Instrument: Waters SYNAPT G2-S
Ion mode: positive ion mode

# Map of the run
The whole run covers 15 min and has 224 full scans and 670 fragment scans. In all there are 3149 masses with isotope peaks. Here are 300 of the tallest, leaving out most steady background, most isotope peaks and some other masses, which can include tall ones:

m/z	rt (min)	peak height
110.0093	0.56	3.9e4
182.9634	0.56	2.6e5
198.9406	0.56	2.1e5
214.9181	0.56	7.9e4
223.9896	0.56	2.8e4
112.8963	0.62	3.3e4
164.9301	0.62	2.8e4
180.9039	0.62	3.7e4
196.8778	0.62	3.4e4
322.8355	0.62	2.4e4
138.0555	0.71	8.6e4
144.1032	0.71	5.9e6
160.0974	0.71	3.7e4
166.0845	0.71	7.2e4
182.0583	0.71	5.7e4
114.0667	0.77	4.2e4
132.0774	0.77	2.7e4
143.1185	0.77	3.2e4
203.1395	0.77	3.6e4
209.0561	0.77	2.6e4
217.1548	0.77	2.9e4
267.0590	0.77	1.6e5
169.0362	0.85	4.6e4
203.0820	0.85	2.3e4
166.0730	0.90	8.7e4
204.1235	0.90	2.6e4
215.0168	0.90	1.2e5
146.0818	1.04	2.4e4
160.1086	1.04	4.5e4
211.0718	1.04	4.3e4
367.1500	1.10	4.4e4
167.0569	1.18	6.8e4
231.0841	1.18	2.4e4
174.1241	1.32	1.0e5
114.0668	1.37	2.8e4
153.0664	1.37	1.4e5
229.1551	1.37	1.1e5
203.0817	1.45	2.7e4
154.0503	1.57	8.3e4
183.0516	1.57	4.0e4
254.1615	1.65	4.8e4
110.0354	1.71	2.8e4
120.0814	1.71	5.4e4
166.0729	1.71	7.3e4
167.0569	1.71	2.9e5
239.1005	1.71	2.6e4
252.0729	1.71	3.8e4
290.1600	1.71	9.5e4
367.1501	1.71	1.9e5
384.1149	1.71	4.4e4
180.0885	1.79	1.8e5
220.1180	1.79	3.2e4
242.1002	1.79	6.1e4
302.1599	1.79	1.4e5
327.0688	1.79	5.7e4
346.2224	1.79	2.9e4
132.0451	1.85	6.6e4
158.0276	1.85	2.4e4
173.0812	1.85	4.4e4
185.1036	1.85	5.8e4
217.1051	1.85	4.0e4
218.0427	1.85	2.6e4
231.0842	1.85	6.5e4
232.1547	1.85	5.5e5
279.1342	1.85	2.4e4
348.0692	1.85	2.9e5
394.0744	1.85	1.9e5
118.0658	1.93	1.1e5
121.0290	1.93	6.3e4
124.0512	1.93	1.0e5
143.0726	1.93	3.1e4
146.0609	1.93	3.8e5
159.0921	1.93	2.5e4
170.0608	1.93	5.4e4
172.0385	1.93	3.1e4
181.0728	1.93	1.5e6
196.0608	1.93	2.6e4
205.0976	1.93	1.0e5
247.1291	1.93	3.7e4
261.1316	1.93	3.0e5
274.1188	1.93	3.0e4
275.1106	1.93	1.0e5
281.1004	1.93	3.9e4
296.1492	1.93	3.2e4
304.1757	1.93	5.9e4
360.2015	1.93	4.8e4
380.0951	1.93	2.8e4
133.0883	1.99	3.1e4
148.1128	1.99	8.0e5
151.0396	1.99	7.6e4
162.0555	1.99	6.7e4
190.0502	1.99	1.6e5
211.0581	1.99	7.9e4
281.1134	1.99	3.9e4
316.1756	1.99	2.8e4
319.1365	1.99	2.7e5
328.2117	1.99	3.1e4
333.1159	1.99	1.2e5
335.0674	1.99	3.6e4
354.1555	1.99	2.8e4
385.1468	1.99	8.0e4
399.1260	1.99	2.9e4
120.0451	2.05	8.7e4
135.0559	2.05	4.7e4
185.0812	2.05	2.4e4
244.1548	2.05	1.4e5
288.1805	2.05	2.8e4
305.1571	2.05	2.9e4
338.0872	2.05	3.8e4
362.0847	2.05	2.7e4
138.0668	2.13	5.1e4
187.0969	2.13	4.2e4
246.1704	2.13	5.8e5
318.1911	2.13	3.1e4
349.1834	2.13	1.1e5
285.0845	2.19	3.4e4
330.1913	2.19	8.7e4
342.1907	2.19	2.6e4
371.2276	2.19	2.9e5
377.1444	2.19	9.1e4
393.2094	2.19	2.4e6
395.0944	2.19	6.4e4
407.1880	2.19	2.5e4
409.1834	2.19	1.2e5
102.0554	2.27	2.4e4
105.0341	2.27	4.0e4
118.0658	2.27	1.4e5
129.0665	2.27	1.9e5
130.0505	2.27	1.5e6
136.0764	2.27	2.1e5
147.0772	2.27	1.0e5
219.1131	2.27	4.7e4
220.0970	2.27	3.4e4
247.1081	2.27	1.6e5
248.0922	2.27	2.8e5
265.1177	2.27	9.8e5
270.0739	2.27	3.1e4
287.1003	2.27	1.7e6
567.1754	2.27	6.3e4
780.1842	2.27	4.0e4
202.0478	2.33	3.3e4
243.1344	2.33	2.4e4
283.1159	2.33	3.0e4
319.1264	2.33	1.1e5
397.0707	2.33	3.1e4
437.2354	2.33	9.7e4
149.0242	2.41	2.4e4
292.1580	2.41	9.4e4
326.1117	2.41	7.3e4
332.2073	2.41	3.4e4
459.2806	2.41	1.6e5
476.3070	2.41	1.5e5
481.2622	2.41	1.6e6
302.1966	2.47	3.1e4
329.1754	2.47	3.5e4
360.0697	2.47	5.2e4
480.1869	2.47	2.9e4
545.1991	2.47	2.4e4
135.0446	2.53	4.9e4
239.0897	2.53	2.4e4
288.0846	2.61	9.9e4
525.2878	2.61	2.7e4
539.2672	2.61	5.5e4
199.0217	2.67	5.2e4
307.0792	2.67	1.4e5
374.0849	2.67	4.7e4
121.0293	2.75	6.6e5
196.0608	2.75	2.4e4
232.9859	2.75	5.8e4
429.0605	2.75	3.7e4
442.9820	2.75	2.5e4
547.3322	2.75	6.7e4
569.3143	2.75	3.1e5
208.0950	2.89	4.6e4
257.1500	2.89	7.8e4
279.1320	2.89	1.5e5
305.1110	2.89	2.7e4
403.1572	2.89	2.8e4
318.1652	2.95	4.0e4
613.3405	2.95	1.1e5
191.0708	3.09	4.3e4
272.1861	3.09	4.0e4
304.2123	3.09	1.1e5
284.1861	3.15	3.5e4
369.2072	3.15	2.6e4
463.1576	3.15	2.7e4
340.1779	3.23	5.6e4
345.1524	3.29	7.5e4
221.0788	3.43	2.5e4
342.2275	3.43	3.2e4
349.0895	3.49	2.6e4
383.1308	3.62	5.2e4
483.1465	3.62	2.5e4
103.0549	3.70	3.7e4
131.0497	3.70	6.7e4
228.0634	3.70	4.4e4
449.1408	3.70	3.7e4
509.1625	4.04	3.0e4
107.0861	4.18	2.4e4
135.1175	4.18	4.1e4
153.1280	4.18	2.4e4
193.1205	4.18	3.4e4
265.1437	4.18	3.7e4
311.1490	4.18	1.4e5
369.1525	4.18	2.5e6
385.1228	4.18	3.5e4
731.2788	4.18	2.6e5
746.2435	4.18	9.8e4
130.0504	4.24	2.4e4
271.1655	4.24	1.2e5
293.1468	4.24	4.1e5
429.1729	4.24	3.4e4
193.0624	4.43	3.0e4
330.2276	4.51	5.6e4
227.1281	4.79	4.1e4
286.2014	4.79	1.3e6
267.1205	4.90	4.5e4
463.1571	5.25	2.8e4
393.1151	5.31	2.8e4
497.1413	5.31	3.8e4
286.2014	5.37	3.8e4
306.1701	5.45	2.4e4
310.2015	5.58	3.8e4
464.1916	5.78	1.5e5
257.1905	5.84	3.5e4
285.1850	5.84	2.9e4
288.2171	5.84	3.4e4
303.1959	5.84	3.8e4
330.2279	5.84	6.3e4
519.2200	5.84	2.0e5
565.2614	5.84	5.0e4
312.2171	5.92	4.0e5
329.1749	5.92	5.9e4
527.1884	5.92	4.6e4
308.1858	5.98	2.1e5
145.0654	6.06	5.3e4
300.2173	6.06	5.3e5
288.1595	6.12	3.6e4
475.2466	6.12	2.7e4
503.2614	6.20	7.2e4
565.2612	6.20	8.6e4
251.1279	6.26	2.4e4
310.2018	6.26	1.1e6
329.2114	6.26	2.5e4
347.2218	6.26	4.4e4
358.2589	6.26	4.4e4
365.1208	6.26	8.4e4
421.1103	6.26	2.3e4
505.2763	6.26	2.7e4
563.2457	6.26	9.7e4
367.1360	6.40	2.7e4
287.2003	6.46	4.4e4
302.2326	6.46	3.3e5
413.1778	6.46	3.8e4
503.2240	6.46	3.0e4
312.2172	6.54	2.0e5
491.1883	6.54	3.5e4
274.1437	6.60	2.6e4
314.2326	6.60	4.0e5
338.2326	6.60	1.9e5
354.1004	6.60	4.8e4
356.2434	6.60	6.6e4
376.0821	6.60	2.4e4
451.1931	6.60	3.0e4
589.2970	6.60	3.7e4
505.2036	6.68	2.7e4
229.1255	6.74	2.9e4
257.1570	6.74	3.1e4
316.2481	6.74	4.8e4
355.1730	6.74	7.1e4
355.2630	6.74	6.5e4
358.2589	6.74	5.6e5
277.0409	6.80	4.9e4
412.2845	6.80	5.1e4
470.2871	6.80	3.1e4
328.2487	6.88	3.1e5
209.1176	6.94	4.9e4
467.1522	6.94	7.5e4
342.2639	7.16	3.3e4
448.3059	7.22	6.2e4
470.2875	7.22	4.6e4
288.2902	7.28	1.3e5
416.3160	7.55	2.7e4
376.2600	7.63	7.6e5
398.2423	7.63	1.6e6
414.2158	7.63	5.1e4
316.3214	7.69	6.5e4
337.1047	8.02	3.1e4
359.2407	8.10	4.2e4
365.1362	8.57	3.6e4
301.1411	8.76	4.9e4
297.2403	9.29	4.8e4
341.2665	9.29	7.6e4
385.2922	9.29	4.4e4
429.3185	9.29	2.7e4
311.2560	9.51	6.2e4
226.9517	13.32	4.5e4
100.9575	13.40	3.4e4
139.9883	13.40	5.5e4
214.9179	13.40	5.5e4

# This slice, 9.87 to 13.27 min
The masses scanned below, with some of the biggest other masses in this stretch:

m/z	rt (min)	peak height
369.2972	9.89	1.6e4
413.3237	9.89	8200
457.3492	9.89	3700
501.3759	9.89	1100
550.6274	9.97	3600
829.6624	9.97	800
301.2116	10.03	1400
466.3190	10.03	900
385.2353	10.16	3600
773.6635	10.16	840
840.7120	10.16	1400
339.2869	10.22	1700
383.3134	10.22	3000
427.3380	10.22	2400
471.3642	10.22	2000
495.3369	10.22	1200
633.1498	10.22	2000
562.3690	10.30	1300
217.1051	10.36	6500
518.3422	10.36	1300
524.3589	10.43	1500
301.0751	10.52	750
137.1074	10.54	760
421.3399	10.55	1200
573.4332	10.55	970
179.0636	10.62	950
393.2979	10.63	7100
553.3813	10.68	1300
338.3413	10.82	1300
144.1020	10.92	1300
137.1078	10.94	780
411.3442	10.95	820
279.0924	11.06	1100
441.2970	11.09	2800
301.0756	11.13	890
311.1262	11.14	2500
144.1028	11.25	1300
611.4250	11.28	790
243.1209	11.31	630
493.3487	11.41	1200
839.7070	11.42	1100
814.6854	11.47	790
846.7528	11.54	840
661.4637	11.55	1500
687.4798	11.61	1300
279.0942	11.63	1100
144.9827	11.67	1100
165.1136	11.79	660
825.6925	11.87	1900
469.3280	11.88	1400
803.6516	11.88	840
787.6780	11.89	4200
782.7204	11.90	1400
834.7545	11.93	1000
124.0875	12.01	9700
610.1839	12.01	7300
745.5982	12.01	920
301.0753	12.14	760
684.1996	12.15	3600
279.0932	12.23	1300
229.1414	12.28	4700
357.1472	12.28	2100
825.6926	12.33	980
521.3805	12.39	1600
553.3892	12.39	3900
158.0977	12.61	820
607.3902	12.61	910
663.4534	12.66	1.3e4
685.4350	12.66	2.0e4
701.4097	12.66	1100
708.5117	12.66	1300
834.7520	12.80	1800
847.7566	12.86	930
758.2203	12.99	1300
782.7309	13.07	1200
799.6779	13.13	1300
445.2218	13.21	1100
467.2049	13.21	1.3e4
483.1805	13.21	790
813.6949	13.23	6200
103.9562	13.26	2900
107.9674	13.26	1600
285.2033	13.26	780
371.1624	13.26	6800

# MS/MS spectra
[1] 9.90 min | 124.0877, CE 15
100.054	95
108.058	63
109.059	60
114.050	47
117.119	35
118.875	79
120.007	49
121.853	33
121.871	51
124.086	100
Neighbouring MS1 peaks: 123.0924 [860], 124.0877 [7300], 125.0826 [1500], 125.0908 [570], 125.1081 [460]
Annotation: Ion formula C6H10N3+; adduct and structure open. A better scan would help confirm this. Some main peaks are unassigned, so the spectrum may be mixed.

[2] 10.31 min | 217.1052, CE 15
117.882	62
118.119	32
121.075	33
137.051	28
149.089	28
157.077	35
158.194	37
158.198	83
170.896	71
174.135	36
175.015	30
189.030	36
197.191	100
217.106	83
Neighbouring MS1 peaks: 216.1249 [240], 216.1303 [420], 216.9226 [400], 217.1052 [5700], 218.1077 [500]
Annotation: Formula: undetermined. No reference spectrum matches.

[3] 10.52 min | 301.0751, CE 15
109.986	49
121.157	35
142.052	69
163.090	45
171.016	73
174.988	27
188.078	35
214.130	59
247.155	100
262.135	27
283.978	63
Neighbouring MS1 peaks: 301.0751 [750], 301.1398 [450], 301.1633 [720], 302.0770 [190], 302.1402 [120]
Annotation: Ion formula C18H15NaOP+; adduct and structure open. Another ion of the same compound would help confirm this. Some main peaks are unassigned, so the spectrum may be mixed. The spectrum may be mixed.

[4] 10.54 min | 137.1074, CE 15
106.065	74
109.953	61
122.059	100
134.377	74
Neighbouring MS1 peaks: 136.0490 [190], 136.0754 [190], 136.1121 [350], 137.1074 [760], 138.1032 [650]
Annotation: Likely formula C8H12N2 ([M+H]+, ion C8H13N2+). Some main peaks are unassigned, so the spectrum may be mixed. The spectrum may be mixed.

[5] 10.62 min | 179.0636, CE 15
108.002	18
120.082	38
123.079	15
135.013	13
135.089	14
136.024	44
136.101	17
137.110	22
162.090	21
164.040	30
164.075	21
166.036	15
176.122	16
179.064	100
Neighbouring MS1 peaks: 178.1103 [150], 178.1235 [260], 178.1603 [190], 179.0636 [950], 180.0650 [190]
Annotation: Ion formula probably C9H11N2S+. The call may need more than this one scan. The spectrum may be mixed.

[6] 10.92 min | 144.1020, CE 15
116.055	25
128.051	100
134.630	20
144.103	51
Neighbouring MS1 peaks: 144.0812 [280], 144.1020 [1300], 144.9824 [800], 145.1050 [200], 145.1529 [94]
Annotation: Ion formula probably C7H14NO2+. A better scan would help confirm this. Some main peaks are unassigned, so the spectrum may be mixed.

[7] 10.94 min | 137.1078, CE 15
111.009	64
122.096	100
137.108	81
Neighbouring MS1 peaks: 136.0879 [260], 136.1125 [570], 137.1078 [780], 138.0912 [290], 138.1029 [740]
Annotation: Ion formula C8H13N2+; adduct and structure open. A better scan would help confirm this.

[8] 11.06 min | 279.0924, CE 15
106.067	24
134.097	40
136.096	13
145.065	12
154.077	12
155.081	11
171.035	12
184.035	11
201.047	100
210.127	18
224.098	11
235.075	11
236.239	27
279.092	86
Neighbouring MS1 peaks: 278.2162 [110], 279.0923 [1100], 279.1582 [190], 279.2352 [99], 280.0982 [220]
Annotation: [M+H]+ of C18H15OP; a weak lead is Triphenylphosphine oxide, O=P(c1ccccc1)(c1ccccc1)c1ccccc1 or something close to it.

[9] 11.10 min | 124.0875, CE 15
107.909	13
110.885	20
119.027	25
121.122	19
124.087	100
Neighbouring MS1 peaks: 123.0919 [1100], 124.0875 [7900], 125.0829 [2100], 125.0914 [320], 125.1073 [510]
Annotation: Ion formula C6H10N3+; adduct and structure open. A better scan would help confirm this.

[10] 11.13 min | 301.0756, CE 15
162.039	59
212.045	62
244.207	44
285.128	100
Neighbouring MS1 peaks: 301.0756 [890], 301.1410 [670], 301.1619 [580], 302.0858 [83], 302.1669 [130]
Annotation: Ion formula probably C18H15NaOP+. Another ion of the same compound would help confirm this. Some main peaks are unassigned, so the spectrum may be mixed. The spectrum may be mixed.

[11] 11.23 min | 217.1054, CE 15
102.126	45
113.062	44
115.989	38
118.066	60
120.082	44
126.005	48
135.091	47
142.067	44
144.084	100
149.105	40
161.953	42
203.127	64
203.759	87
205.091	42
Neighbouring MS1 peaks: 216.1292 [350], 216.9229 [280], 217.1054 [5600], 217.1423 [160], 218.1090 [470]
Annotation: Fragments with one fitting formula: 120.082 C8H10N+, 118.066 C8H8N+. Commonly read as 120.082 (phenylalanine immonium), though other structures fit. Formula: undetermined. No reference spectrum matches.

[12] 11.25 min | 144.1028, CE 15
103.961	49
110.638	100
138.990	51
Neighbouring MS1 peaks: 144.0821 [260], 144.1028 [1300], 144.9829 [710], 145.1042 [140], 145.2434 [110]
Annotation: Ion formula C7H14NO2+; adduct and structure open. A better scan would help confirm this. Some main peaks are unassigned, so the spectrum may be mixed.

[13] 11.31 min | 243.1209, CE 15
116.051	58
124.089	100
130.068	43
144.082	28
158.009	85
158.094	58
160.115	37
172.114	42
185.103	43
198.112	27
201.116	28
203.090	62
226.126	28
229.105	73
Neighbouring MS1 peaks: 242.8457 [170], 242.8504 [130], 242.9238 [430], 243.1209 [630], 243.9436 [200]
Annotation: Fragments with one fitting formula: 144.082 C10H10N+, 116.051 C8H6N+. Formula: undetermined. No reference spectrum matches. The spectrum may be mixed.

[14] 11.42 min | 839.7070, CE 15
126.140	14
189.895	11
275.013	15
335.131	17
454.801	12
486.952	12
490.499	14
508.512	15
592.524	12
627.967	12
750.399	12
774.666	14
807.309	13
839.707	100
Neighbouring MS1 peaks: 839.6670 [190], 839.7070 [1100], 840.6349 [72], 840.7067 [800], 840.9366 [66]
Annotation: Ion formula probably C52H96NaO6+. Another ion of the same compound would help confirm this.

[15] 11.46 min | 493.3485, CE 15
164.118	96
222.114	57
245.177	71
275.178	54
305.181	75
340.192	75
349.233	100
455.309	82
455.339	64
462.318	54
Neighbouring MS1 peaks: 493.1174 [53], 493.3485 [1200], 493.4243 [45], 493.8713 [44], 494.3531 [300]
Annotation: Ion formula probably C27H50NaO6+. A better scan would help confirm this. Some main peaks are unassigned, so the spectrum may be mixed.

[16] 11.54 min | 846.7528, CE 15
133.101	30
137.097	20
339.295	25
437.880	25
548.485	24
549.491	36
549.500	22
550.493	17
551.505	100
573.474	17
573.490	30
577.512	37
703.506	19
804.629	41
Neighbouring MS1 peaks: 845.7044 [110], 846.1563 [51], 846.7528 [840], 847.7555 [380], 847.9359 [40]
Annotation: Ion formula C53H100NO6+; adduct and structure open.
Annotated peaks: 133.101 C10H13+ | 137.097 C9H13O+ | 548.485 C31H66NO6+ | 549.491 C35H65O4+ | 551.505 C35H67O4+ | 573.490 C37H65O4+

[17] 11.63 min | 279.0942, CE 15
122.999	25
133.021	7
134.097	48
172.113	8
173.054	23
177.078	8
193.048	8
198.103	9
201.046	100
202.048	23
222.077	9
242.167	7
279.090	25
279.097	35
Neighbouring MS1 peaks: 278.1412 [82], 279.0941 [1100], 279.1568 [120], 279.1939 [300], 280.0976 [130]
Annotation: [M+H]+ of C18H15OP, probably Triphenylphosphine oxide, O=P(c1ccccc1)(c1ccccc1)c1ccccc1.
Structure candidates for C18H15OP [M+H]+, most likely first: Triphenylphosphine oxide, O=P(c1ccccc1)(c1ccccc1)c1ccccc1: 0.71 | other: 0.29
Annotated peaks: 122.999 C6H4OP+ loss of C12H12 | 201.046 C12H10OP+ (*P(=O)(c1ccccc1)c1ccccc1)

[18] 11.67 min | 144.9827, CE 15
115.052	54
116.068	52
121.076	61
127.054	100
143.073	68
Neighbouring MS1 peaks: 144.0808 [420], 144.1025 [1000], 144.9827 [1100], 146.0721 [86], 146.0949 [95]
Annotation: Ion formula probably C5H2N2NaS+. Some main peaks are unassigned, so the spectrum may be mixed.

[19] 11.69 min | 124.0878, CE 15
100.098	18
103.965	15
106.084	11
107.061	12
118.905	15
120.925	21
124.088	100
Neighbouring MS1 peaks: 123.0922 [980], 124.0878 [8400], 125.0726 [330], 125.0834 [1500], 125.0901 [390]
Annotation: Ion formula C6H10N3+; adduct and structure open. A better scan would help confirm this.

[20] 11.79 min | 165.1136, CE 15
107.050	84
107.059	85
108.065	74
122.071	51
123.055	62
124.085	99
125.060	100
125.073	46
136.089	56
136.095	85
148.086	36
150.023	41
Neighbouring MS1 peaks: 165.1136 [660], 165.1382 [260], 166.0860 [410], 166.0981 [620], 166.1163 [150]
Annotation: Ion formula probably C8H13N4+. Some main peaks are unassigned, so the spectrum may be mixed. The spectrum may be mixed.

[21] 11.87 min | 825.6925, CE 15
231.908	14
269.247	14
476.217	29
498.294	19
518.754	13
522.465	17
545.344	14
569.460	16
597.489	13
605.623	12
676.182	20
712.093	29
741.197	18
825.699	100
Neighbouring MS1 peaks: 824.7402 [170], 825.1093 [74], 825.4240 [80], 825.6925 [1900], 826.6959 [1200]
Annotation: Ion formula C51H94NaO6+; adduct and structure open. Another ion of the same compound would help confirm this.

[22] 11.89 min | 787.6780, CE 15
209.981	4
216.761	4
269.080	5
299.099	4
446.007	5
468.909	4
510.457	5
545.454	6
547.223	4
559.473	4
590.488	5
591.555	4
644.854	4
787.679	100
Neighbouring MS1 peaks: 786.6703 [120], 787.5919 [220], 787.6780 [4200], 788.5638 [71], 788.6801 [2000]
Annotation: Ion formula probably C48H92NaO6+. Another ion of the same compound would help confirm this.

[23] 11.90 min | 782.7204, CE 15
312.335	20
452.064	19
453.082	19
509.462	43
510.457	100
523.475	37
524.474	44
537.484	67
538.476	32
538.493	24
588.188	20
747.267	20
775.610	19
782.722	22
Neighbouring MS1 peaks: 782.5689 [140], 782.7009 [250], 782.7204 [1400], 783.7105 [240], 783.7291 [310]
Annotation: Lipid: TG 45:0 (C48H92O6, [M+NH4]+).
Annotated peaks: 523.475 C33H63O4+ | 537.484 C34H65O4+ | 782.722 precursor

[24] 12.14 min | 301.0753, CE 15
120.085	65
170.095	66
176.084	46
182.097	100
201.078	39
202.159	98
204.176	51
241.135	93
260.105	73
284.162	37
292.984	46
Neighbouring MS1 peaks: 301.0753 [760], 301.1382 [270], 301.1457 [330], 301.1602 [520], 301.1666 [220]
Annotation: Ion formula C18H15NaOP+; adduct and structure open. Another ion of the same compound would help confirm this. Some main peaks are unassigned, so the spectrum may be mixed. The spectrum may be mixed.

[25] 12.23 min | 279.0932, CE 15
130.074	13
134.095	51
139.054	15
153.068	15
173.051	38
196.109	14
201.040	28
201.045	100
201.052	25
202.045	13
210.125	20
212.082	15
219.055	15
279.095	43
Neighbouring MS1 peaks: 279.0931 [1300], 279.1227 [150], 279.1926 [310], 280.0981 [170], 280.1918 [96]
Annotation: [M+H]+ of C18H15OP, probably Triphenylphosphine oxide, O=P(c1ccccc1)(c1ccccc1)c1ccccc1. Some main peaks are unassigned, so the spectrum may be mixed.

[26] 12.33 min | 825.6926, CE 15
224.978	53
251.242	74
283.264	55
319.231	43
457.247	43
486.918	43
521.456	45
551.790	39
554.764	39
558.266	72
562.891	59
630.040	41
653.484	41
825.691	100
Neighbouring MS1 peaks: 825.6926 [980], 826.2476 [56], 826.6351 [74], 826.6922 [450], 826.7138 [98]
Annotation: Ion formula probably C51H94NaO6+. Another ion of the same compound would help confirm this.

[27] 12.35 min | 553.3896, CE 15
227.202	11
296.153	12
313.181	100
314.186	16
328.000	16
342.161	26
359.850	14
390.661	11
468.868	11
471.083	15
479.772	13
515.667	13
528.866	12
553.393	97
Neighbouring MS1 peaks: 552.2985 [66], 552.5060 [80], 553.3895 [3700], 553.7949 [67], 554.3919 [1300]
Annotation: Ion formula probably C30H58NaO5S+. A better scan would help confirm this.

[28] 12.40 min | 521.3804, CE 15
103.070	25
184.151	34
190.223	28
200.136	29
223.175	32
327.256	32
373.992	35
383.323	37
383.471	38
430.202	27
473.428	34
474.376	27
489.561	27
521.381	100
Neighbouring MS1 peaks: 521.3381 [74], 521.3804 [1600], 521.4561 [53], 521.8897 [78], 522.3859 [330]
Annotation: Ion formula probably C29H54NaO6+. A better scan would help confirm this. Some main peaks are unassigned, so the spectrum may be mixed.

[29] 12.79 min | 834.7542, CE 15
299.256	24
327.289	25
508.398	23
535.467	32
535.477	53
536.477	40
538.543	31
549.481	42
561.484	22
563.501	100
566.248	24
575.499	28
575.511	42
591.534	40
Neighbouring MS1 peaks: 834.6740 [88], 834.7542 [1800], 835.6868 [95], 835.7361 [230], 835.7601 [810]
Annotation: Ion formula probably C52H100NO6+.
Annotated peaks: 299.256 C18H35O3+ | 327.289 C20H39O3+ | 508.398 C30H54NO5+ | 535.477 C34H63O4+ | 561.484 C36H65O4+ | 563.501 C36H67O4+ | 575.499 C37H67O4+ | 591.534 C38H71O4+

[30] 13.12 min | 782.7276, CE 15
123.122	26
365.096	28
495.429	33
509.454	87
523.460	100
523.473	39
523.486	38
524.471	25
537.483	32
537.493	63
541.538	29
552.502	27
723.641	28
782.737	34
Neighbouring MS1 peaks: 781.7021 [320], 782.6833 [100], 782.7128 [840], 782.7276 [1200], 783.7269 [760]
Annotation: Ion formula probably C48H96NO6+. The spectrum may be mixed.

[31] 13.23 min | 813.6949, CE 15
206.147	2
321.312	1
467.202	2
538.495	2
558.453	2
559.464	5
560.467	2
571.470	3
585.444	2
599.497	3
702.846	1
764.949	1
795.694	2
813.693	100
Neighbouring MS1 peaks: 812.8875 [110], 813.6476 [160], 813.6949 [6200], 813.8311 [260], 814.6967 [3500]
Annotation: Ion formula probably C52H93O6+.

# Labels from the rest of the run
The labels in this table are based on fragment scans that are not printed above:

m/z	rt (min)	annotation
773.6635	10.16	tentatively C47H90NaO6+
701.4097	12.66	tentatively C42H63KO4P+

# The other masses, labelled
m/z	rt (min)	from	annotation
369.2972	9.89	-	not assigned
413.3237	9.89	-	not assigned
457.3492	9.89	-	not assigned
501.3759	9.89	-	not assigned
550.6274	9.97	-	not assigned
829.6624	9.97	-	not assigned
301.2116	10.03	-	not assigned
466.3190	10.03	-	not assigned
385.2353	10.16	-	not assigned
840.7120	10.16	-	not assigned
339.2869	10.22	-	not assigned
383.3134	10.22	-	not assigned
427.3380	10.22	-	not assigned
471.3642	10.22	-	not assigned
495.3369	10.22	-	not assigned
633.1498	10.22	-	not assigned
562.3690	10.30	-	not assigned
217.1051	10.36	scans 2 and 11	not assigned
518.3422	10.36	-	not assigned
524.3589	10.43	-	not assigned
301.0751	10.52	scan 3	probably C18H15NaOP+ (the spectrum may be mixed)
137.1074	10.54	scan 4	probably C8H12N2 [M+H]+ (the spectrum may be mixed)
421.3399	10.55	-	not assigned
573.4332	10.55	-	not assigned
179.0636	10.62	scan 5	tentatively C9H11N2S+ (the spectrum may be mixed)
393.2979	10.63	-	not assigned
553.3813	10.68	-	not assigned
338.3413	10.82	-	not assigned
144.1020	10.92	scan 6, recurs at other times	tentatively C7H14NO2+ (the spectrum may be mixed) (perhaps background, or a peak's tail)
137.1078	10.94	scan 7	probably C8H13N2+
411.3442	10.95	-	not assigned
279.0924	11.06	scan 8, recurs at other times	tentatively Triphenylphosphine oxide or an isomer, C18H15OP [M+H]+, usually a lab contaminant (perhaps background, or a peak's tail)
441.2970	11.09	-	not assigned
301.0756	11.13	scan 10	tentatively C18H15NaOP+ (the spectrum may be mixed)
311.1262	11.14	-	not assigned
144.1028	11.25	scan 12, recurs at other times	probably C7H14NO2+ (the spectrum may be mixed) (perhaps background, or a peak's tail)
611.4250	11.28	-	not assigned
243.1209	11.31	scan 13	not assigned
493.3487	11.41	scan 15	tentatively C27H50NaO6+ (the spectrum may be mixed)
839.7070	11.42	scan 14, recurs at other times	tentatively C52H96NaO6+ (perhaps background, or a peak's tail)
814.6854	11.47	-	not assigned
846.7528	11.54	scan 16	C53H100NO6+
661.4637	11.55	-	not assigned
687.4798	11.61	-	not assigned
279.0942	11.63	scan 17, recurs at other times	likely Triphenylphosphine oxide, C18H15OP [M+H]+, usually a lab contaminant (perhaps background, or a peak's tail)
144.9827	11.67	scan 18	tentatively C5H2N2NaS+ (the spectrum may be mixed)
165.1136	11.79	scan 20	tentatively C8H13N4+ (the spectrum may be mixed)
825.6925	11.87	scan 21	probably C51H94NaO6+
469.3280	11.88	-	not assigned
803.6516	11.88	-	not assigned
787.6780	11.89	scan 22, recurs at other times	tentatively C48H92NaO6+ (perhaps background, or a peak's tail)
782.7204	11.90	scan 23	TG 45:0, C48H92O6 [M+NH4]+
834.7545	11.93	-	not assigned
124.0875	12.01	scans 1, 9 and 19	probably C6H10N3+ (the spectrum may be mixed)
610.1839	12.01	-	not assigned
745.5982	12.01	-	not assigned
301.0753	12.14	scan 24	probably C18H15NaOP+ (the spectrum may be mixed)
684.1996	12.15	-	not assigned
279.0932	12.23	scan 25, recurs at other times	likely Triphenylphosphine oxide, C18H15OP [M+H]+ (the spectrum may be mixed), usually a lab contaminant (perhaps background, or a peak's tail)
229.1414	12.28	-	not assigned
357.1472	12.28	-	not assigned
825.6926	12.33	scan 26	tentatively C51H94NaO6+
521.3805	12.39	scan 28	tentatively C29H54NaO6+ (the spectrum may be mixed)
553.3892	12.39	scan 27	tentatively C30H58NaO5S+
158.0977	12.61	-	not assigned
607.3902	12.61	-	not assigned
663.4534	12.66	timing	probably [M+H]+ of the molecule that gives 701.4097 (tentatively C42H63O4P)
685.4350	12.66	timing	probably [M+Na]+ of the molecule that gives 701.4097 (tentatively C42H63O4P)
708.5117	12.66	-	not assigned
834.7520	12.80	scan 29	tentatively C52H100NO6+
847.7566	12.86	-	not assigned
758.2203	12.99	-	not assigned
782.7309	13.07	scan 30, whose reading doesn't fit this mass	not assigned
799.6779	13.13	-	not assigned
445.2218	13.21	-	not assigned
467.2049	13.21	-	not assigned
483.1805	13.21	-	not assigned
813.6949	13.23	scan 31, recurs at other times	tentatively C52H93O6+ (perhaps background, or a peak's tail)
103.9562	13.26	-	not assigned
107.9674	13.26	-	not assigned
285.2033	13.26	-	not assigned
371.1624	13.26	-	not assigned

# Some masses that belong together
- At 12.66 min, 3 masses probably come from one molecule, C42H63O4P: 701.4097 [M+K]+, 663.4534 [M+H]+ and 685.4350 [M+Na]+.